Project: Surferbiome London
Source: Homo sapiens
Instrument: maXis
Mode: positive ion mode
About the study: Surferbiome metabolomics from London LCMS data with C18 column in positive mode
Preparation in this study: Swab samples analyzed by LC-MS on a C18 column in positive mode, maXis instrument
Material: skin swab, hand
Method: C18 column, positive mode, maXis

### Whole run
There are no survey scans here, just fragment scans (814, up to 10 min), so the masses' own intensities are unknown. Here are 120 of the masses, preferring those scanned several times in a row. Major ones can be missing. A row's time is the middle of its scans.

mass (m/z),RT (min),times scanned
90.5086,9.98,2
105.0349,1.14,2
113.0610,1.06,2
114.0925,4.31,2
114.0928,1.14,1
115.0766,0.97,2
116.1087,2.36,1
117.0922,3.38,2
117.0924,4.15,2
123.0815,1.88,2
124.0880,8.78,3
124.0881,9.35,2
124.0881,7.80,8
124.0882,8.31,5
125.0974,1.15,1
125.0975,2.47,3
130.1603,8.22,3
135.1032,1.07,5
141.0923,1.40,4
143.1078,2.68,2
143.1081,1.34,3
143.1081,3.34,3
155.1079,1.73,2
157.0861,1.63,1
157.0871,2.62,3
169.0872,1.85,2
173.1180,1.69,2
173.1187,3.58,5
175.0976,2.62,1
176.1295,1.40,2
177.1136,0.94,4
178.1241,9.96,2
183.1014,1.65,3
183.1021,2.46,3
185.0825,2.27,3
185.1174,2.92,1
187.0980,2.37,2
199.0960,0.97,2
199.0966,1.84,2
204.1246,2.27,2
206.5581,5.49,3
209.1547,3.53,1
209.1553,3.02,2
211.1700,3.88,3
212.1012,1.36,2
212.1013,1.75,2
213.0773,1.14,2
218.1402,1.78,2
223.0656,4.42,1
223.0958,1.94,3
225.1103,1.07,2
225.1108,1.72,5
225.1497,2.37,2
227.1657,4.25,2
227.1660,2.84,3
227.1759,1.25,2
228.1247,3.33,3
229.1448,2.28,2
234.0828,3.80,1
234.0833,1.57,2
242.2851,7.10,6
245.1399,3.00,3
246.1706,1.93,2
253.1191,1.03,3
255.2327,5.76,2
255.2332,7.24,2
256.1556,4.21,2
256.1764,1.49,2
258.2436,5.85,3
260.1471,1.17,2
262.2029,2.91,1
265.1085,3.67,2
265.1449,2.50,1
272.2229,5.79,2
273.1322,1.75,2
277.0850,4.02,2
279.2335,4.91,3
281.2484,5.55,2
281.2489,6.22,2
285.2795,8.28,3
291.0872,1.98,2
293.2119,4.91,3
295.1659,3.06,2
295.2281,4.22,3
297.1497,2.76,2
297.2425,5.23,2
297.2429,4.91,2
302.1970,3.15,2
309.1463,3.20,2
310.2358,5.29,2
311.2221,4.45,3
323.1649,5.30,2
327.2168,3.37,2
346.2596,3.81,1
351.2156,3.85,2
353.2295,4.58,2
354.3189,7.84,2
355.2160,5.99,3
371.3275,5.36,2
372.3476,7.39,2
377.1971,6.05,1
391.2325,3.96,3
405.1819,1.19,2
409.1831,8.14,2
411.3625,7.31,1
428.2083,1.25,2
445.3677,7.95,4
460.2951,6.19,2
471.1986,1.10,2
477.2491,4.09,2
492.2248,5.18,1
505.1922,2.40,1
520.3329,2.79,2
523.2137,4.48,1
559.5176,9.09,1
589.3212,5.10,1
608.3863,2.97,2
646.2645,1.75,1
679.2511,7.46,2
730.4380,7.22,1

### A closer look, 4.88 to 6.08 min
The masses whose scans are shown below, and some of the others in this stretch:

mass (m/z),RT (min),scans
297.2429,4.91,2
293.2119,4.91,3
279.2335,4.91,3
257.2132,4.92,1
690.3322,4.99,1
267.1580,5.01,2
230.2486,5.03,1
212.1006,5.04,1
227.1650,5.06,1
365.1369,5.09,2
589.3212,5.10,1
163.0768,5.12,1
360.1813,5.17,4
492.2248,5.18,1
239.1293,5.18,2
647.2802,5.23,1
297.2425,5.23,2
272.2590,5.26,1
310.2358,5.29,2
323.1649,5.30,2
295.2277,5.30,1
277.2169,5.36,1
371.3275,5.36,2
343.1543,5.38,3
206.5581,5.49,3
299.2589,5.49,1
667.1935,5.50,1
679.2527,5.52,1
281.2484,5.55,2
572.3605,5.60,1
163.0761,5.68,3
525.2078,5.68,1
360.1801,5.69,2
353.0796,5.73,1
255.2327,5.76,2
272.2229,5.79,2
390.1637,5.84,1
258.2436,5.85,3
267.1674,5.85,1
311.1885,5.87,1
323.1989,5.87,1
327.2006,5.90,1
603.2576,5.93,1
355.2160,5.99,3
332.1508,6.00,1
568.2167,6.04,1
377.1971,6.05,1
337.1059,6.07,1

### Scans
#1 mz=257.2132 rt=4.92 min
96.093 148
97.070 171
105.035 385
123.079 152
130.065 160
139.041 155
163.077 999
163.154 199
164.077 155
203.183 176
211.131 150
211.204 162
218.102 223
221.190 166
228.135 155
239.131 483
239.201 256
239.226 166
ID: Ion formula probably C15H29O3+. This scan alone may not settle the call. Much of the strong signal is not assigned to this ion.

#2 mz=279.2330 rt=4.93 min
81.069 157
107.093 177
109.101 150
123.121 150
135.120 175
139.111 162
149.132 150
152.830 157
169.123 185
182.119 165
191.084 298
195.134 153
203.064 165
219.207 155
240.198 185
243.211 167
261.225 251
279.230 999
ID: Ion formula probably C18H31O2+. Much of the strong signal is not assigned to this ion.

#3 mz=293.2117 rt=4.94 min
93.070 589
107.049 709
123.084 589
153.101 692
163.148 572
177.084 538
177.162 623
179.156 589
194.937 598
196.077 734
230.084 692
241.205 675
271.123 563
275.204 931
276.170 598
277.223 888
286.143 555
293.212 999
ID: Ion formula probably C18H29O3+. Much of the strong signal is not assigned to this ion.

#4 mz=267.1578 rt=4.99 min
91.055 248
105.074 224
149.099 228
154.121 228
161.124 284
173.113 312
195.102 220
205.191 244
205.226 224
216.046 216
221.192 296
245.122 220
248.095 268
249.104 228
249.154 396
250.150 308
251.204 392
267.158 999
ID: Ion formula probably C15H23O4+. This scan alone may not settle the call. Much of the strong signal is not assigned to this ion.

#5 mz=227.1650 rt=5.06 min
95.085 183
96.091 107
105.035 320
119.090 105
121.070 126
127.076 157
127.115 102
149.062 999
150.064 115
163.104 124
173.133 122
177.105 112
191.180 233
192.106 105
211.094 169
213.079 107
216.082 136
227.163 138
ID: Ion formula probably C13H23O3+. Much of the strong signal is not assigned to this ion.

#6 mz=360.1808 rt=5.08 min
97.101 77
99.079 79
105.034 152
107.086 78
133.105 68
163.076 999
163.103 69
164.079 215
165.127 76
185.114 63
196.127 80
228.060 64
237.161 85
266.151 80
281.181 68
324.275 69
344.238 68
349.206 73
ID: Ion formula probably C20H26NO5+.

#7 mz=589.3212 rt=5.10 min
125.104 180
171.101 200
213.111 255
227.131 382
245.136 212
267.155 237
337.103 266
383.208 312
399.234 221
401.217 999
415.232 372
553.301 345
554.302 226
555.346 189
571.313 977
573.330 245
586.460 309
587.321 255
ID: Ion formula probably C29H49O12+. This scan alone may not settle the call.

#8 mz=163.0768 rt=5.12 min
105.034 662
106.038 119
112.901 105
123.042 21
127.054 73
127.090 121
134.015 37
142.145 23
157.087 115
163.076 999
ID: Precursor loses 2 H2O to 127.054. No formula scored well. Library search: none.

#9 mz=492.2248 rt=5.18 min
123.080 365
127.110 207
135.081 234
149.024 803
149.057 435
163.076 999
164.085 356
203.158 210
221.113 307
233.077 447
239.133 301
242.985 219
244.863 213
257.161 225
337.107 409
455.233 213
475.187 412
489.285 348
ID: Ion formula probably C25H34NO9+. This ion alone may not settle the call. Much of the strong signal is not assigned to this ion.

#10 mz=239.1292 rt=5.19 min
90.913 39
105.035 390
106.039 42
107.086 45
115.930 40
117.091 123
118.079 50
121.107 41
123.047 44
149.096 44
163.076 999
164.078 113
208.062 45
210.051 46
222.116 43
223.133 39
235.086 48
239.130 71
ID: Ion formula C13H19O4+; adduct and structure open. This scan alone may not settle the call.

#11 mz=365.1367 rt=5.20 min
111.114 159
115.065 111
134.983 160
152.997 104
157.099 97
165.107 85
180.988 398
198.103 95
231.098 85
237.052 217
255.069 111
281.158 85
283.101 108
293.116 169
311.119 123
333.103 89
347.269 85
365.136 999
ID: Ion formula probably C20H22NaO5+.

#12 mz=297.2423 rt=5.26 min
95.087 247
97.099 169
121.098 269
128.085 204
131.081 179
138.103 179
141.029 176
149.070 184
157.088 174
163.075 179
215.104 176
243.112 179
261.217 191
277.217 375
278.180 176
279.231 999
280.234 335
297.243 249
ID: Ion formula C18H33O3+; adduct and structure open. Much of the strong signal is not assigned to this ion.

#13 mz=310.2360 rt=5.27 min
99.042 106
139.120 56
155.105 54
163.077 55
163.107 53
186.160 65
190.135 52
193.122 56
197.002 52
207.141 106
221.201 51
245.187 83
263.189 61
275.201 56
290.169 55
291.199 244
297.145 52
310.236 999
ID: Ion formula probably C16H33NNaO3+. This ion alone may not settle the call.

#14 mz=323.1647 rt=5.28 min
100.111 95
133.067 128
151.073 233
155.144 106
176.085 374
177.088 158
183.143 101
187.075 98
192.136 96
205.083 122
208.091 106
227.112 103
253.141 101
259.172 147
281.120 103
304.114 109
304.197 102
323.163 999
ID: Ion formula probably C21H23O3+. This scan alone may not settle the call. Much of the strong signal is not assigned to this ion.

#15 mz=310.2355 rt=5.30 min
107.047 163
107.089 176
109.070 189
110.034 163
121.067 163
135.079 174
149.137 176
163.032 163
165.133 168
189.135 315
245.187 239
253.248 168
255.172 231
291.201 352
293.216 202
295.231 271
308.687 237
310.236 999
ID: Ion formula probably C16H33NNaO3+. This ion alone may not settle the call. Much of the strong signal is not assigned to this ion.

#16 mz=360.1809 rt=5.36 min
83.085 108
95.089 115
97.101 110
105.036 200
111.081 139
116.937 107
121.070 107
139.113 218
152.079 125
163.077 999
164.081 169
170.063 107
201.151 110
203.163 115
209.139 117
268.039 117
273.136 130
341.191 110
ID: Ion formula probably C20H26NO5+.

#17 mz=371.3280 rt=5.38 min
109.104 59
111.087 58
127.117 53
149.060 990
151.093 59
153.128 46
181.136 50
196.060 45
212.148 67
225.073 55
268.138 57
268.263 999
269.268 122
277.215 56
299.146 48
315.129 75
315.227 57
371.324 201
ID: Ion formula C21H43N2O3+; adduct and structure open. This scan alone may not settle the call. Confidence 0.96.
Annotated peaks:
  149.060 C9H9O2+
  268.263 C17H34NO+
  371.324 C21H43N2O3+ precursor

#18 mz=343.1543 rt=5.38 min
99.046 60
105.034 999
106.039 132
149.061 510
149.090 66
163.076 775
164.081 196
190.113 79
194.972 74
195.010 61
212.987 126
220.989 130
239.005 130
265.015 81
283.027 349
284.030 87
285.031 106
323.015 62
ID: Ion formula C20H23O5+; adduct and structure open.

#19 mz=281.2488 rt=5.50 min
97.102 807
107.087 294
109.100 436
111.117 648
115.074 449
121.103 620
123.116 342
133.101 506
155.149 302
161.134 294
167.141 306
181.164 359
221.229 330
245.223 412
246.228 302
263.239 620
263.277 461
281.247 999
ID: Ion formula probably C18H33O2+. Much of the strong signal is not assigned to this ion.

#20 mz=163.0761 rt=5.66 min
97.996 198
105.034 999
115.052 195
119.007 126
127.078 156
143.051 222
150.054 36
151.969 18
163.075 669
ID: C10H11O2+; most likely C10H10O2 as [M+H]+. No structure assigned. This scan alone may not settle the call. Confidence 0.90.
Annotated peaks:
  105.034 C7H5O+
  163.075 C10H11O2+ precursor
Ranked candidates for C10H10O2 [M+H]+:
  37% Benzoylacetone, CC(=O)CC(=O)c1ccccc1
  15% 1-(7-methoxycyclohepta-1,3,4,6-tetraen-1-yl)ethanone, COC1=CC=C=CC=C1C(C)=O
  9% Allyl benzoate, C=CCOC(=O)c1ccccc1
  39% not listed

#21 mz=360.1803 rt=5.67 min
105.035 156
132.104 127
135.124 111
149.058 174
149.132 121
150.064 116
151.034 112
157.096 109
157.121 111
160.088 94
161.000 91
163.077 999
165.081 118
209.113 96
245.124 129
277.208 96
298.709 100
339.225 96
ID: Ion formula probably C20H26NO5+.

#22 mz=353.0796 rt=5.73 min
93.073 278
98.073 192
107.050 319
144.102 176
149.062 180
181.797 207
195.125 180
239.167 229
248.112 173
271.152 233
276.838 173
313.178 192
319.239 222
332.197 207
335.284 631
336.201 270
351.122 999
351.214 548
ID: Fragments with one fitting formula: 144.102 C7H14NO2+, 107.050 C7H7O+. No formula scored well. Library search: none.

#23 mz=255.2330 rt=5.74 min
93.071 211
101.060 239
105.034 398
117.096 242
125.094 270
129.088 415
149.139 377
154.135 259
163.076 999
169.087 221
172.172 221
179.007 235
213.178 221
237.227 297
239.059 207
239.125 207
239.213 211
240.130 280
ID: Ion formula C16H31O2+; adduct and structure open. This scan alone may not settle the call. Much of the strong signal is not assigned to this ion.

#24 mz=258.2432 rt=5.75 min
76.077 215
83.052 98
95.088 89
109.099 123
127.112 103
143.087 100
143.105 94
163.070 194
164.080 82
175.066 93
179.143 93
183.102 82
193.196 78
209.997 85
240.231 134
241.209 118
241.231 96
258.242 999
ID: Ion formula probably C15H32NO2+.

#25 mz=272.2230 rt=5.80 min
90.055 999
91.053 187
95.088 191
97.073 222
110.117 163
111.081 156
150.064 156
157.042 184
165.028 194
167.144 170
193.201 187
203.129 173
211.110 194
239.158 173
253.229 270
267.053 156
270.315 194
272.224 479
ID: Ion formula C15H30NO3+; adduct and structure open. Much of the strong signal is not assigned to this ion.

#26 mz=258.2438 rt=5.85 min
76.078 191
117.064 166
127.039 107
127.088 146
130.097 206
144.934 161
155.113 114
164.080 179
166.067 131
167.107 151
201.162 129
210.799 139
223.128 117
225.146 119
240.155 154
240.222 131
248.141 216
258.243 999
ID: Ion formula probably C15H32NO2+. Much of the strong signal is not assigned to this ion.

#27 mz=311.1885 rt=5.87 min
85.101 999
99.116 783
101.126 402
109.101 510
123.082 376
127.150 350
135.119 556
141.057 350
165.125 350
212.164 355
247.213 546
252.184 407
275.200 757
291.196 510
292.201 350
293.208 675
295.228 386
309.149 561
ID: [M+H]+ of C14H30O5S; a weak lead is C12-ae1s (tentative), CCCCCCCCCCCCOCCOS(=O)(=O)O or something close to it. Much of the strong signal is not assigned to this ion.

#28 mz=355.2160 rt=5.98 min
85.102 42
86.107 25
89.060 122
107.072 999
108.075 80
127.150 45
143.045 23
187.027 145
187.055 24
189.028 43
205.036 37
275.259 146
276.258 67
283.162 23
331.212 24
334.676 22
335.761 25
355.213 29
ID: Precursor loses SO3 to 275.259. Fragments with one fitting formula: 89.060 C4H9O2+. No formula scored well. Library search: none.

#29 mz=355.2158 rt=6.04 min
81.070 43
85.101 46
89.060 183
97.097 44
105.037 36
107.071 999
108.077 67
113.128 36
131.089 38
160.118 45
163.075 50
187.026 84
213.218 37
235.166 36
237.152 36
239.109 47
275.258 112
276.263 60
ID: Precursor loses SO3 to 275.258. Fragments with one fitting formula: 89.060 C4H9O2+. Possible markers: 89.060 (polyethylene glycol unit). No formula scored well. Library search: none.

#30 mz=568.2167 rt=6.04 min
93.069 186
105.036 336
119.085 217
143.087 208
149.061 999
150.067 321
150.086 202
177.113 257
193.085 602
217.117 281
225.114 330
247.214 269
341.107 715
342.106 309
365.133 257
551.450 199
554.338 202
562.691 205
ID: Ion formula probably C30H34NO10+. This scan alone may not settle the call.

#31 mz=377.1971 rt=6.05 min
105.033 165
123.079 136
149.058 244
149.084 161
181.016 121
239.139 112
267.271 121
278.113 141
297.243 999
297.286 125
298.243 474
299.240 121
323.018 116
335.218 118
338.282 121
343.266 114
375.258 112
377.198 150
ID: Ion formula probably C16H34NaO6S+. This ion alone may not settle the call.

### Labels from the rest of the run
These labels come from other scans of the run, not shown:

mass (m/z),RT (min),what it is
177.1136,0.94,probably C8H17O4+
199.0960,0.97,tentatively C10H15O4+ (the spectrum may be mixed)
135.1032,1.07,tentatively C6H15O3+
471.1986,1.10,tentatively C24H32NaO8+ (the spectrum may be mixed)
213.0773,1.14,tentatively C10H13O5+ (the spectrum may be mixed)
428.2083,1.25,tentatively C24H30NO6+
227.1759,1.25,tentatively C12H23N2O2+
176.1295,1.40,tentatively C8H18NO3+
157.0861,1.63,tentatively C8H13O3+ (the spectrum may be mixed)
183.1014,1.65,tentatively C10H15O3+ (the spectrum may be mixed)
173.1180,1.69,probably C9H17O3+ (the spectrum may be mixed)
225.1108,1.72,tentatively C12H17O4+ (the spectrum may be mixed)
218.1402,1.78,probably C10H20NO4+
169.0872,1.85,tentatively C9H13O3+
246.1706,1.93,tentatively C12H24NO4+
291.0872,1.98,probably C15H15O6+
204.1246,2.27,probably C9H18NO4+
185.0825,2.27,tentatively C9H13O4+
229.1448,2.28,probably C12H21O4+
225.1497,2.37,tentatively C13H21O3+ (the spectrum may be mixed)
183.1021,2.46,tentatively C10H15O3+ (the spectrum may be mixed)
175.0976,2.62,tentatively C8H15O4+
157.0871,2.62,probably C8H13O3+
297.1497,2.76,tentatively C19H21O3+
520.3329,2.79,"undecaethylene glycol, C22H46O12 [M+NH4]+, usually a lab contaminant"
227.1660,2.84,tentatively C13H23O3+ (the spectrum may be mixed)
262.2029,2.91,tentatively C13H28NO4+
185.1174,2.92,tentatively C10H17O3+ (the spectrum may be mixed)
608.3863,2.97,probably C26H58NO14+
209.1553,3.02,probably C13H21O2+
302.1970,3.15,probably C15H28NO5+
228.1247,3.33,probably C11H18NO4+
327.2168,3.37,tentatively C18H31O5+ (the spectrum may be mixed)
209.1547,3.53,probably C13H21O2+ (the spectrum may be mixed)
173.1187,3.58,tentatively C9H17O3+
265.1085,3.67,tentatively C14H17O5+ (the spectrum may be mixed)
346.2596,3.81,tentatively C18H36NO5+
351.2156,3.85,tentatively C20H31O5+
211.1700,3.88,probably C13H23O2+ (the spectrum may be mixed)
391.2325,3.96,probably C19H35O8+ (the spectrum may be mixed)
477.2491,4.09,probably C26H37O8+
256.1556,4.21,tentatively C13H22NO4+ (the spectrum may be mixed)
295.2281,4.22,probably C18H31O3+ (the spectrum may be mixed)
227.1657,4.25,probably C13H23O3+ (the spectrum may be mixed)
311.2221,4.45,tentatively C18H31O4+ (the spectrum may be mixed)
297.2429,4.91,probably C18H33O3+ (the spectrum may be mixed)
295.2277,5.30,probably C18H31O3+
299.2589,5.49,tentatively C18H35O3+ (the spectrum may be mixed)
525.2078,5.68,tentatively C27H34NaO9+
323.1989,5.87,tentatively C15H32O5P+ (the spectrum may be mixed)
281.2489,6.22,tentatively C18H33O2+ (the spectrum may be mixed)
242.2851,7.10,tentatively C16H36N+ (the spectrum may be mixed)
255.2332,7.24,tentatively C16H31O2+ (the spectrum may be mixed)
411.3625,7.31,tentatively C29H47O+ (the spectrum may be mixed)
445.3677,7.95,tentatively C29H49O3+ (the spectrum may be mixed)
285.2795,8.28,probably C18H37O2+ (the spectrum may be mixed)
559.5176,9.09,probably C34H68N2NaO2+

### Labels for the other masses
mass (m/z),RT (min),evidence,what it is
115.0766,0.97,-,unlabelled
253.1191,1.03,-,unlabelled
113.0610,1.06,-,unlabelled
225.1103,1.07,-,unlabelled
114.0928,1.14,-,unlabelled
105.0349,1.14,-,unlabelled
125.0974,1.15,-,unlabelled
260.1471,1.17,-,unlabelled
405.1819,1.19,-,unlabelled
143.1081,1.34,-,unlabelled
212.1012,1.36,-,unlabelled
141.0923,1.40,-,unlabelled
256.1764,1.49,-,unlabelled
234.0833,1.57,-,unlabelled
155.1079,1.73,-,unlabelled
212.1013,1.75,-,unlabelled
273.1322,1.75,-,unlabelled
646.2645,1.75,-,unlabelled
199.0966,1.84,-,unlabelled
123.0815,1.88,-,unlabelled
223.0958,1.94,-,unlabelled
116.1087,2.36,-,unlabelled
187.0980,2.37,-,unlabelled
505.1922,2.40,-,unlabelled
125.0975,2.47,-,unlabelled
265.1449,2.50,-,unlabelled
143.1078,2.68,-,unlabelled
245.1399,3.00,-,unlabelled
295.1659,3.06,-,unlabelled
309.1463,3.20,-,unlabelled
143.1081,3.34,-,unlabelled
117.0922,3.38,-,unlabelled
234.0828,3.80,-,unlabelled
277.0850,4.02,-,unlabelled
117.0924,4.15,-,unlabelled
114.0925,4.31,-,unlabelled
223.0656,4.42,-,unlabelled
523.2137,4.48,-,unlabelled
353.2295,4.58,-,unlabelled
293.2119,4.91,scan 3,tentatively C18H29O3+ (the spectrum may be mixed)
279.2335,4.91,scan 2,tentatively C18H31O2+ (the spectrum may be mixed)
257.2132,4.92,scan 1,tentatively C15H29O3+ (the spectrum may be mixed)
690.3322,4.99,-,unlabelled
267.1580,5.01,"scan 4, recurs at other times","tentatively C15H23O4+ (the spectrum may be mixed) (perhaps background, or a peak's tail)"
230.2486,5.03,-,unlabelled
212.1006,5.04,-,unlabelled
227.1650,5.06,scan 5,tentatively C13H23O3+ (the spectrum may be mixed)
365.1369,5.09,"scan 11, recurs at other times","tentatively C20H22NaO5+ (perhaps background, or a peak's tail)"
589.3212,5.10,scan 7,tentatively C29H49O12+
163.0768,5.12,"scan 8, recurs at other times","unlabelled (perhaps background, or a peak's tail)"
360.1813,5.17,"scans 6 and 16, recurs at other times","tentatively C20H26NO5+ (perhaps background, or a peak's tail)"
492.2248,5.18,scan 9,tentatively C25H34NO9+ (the spectrum may be mixed)
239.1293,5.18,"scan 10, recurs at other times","probably C13H19O4+ (perhaps background, or a peak's tail)"
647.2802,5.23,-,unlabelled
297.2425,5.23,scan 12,probably C18H33O3+ (the spectrum may be mixed)
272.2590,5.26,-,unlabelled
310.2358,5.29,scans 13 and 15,tentatively C16H33NNaO3+
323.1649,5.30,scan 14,tentatively C21H23O3+ (the spectrum may be mixed)
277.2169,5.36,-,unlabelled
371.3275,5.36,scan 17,probably C21H43N2O3+
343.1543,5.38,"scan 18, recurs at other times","probably C20H23O5+ (perhaps background, or a peak's tail)"
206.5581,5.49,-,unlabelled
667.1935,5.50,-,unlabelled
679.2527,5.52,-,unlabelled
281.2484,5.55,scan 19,tentatively C18H33O2+ (the spectrum may be mixed)
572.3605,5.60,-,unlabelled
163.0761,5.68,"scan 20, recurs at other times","probably C10H10O2 [M+H]+ (perhaps background, or a peak's tail)"
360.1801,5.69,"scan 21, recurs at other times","tentatively C20H26NO5+ (perhaps background, or a peak's tail)"
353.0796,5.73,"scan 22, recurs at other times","unlabelled (perhaps background, or a peak's tail)"
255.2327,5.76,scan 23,probably C16H31O2+ (the spectrum may be mixed)
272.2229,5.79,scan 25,probably C15H30NO3+ (the spectrum may be mixed)
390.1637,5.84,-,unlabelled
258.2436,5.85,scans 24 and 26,tentatively C15H32NO2+
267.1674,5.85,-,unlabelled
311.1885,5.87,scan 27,"tentatively C12-ae1s (tentative) or an isomer, C14H30O5S [M+H]+ (the spectrum may be mixed), usually a lab contaminant"
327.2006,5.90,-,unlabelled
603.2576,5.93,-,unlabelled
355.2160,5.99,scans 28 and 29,unlabelled
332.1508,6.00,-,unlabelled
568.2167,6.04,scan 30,tentatively C30H34NO10+
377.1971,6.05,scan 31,tentatively C16H34NaO6S+
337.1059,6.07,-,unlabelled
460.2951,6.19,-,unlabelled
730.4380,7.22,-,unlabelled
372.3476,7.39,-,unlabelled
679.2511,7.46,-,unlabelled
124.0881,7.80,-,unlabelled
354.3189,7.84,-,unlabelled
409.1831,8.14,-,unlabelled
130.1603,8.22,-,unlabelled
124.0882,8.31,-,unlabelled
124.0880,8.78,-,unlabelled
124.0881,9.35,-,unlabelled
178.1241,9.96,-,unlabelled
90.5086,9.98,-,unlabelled